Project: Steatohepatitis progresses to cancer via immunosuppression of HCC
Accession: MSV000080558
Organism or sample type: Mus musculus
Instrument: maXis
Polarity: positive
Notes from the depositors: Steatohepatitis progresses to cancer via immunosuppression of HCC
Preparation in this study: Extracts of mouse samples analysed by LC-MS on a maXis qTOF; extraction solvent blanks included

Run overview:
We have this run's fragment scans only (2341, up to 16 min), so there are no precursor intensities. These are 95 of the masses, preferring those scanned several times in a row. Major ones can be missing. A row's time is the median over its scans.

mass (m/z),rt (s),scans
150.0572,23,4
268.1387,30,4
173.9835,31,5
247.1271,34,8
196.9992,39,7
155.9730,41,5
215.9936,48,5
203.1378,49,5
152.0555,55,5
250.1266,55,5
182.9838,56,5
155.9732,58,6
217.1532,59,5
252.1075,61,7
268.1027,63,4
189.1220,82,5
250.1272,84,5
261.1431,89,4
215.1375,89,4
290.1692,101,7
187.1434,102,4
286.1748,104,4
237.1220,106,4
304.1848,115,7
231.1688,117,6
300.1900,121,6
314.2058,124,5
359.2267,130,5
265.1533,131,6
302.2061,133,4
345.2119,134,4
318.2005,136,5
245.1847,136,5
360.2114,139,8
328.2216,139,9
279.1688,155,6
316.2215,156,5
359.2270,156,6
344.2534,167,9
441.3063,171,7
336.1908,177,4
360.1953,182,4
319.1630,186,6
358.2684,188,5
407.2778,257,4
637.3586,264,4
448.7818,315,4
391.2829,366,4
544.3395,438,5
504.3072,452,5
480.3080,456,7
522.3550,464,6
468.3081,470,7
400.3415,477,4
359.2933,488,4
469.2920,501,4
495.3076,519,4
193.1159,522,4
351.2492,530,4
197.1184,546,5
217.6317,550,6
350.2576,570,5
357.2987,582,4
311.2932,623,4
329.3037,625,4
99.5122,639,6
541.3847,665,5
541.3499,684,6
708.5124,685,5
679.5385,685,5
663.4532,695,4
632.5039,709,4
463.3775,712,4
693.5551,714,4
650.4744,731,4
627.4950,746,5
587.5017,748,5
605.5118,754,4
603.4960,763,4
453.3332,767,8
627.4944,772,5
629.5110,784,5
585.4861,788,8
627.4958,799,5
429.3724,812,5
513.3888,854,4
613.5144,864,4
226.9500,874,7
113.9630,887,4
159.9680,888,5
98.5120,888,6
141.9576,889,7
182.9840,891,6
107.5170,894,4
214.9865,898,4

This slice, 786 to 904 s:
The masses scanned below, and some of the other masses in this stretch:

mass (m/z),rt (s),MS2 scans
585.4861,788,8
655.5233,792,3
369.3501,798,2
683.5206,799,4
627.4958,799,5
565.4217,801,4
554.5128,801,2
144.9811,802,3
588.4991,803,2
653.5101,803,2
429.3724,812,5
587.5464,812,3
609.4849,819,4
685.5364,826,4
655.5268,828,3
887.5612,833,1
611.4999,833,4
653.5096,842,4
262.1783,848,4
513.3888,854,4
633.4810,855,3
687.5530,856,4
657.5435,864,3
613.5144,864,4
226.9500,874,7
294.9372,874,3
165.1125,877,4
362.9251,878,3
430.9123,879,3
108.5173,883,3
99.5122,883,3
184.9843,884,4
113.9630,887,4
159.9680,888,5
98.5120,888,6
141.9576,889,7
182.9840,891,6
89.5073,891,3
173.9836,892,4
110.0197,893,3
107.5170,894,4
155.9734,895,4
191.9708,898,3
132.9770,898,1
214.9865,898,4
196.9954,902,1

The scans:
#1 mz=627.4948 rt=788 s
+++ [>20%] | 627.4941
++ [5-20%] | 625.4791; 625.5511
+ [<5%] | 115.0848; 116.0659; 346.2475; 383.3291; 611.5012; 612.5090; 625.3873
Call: Ion formula probably C40H67O5+. This scan alone may not settle the call.

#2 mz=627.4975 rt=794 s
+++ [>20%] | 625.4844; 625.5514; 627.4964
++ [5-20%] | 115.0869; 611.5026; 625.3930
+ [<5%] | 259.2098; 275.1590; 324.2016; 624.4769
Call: Ion formula probably C40H67O5+. This scan alone may not settle the call.

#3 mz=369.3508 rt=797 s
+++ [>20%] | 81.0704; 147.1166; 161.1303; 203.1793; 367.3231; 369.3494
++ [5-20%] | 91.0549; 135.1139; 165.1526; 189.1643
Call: Ion formula probably C27H45+.

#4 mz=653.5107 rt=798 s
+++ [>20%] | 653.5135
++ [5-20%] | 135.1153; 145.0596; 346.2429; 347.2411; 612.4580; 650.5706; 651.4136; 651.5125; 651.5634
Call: Unknown.

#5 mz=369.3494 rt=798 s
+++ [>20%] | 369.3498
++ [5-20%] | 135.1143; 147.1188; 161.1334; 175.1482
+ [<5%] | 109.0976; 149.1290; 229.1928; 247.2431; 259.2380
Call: Ion formula probably C27H45+.

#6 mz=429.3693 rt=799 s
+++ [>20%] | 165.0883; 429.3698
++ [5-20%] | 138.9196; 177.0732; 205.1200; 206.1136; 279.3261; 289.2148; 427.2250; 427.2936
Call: Ion formula C29H49O2+; adduct and structure open. This scan alone may not settle the call.

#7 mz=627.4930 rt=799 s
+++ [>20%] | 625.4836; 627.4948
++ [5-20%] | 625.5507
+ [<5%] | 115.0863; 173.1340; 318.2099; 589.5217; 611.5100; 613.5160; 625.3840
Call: Ion formula probably C40H67O5+. This scan alone may not settle the call.

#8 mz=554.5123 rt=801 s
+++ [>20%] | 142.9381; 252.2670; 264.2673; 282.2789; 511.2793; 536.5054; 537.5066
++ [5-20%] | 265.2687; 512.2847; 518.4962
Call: Likely formula C34H67NO4 ([M+H]+, ion C34H68NO4+). This scan alone may not settle the call.
Peak assignments: m/z 252.2670 C17H34N+ | m/z 264.2673 C18H34N+ | m/z 282.2789 C18H36NO+ | m/z 536.5054 C34H66NO3+ (H2O lost)

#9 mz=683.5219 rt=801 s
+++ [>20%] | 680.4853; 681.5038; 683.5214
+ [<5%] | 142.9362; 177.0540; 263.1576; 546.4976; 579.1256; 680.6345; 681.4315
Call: No annotation.

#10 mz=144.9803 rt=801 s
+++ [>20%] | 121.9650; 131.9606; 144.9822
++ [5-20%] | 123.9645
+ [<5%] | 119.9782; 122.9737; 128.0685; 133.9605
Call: Ion formula probably C2H7ClO3P+. This scan alone may not settle the call. Much of the strong signal is not assigned to this ion.

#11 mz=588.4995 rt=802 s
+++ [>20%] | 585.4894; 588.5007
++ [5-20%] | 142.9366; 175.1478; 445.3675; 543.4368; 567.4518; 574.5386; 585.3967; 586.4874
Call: Ion formula probably C38H67O4+. What was isolated is the M+1 isotope of that ion.

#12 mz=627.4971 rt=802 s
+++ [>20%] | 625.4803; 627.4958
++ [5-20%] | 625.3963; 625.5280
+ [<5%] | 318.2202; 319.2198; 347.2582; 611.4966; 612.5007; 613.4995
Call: Ion formula probably C40H67O5+. This scan alone may not settle the call.

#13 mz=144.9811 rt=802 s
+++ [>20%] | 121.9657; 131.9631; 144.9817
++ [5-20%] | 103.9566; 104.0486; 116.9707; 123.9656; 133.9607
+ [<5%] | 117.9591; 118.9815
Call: Likely inorganic or metal-containing ion.

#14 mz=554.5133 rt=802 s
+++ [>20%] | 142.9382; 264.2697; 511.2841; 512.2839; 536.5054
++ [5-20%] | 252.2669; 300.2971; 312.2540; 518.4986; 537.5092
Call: Likely formula C34H67NO4 ([M+H]+, ion C34H68NO4+).

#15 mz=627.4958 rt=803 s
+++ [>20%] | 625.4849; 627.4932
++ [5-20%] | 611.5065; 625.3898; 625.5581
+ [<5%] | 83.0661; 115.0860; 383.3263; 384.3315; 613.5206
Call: Ion formula probably C40H67O5+. This scan alone may not settle the call.

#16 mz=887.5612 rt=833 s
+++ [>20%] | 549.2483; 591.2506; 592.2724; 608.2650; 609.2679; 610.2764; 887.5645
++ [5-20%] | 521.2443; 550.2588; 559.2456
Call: Ion formula probably C55H75N4O6+. Class: Tetrapyrroles and derivatives.
Candidates for C55H74N4O6 [M+H]+, with the chance of each: 0.17 Bacteriochlorophyll B, CC=C1c2cc3[nH]c4c(c3C)C(=O)C(C(=O)OC)c4c3nc(cc4[nH]c(cc(n2)C1C)c(C(C)=O)c4C)C(C)C3CCC(=O)OCC=C(C)CCCC(C)CCCC(C)CCCC(C)C | 0.05 C=Cc1c2[nH]c(c1C)C=C1NC(=C3c4[nH]c(c(C)c4C(=O)C3C(=O)OC)C=c3[nH]c(c(C=O)c3CC)=C2)C(CCC(=O)OCC=C(C)CCCC(C)CCCC(C)CCCC(C)C)C1C | 0.78 something else
Peak assignments: m/z 521.2443 C33H33N2O4+ | m/z 549.2483 C33H33N4O4+ | m/z 550.2588 C35H36NO5+ | m/z 609.2679 C35H37N4O6+ | m/z 887.5645 C55H75N4O6+ precursor

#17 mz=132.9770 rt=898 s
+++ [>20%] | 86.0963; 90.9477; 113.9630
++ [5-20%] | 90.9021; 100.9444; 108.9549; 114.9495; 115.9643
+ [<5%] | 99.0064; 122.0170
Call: Likely inorganic or metal-containing ion.

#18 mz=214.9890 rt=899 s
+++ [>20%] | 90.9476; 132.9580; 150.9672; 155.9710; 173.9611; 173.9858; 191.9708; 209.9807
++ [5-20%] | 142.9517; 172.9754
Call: Likely inorganic or metal-containing ion.

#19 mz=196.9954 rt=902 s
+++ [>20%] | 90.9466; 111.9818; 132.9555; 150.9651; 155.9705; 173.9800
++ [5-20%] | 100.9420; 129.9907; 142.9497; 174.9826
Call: Likely inorganic or metal-containing ion.

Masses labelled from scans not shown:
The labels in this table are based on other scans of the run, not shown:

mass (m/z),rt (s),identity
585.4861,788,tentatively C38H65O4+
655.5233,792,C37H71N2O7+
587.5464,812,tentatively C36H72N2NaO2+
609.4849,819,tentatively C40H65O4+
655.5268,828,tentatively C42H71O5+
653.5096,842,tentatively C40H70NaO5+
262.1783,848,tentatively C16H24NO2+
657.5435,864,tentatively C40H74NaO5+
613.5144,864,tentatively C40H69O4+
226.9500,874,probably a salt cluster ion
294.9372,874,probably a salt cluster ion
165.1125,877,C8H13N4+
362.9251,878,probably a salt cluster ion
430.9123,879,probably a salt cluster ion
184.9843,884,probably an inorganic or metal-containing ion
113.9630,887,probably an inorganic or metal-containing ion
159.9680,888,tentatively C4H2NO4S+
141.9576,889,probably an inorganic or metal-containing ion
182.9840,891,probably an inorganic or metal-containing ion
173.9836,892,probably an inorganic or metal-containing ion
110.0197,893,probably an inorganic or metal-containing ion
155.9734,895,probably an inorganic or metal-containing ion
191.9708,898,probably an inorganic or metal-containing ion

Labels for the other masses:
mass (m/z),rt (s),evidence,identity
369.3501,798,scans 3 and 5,tentatively C27H45+
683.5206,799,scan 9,no label
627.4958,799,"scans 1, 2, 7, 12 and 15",tentatively C40H67O5+
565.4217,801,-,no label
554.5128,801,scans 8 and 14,probably C34H67NO4 [M+H]+
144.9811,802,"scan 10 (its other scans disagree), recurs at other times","tentatively C2H7ClO3P+ (the spectrum may be mixed) (perhaps background, or a peak's tail)"
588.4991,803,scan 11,perhaps an isotope peak of C38H67O4+
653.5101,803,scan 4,no label
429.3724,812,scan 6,probably C29H49O2+
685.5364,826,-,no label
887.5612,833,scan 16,tentatively C55H75N4O6+
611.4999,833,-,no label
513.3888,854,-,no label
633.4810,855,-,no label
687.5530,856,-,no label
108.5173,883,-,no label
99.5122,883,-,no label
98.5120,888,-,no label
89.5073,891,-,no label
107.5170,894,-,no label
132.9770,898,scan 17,probably an inorganic or metal-containing ion
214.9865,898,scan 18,probably an inorganic or metal-containing ion
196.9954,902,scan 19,probably an inorganic or metal-containing ion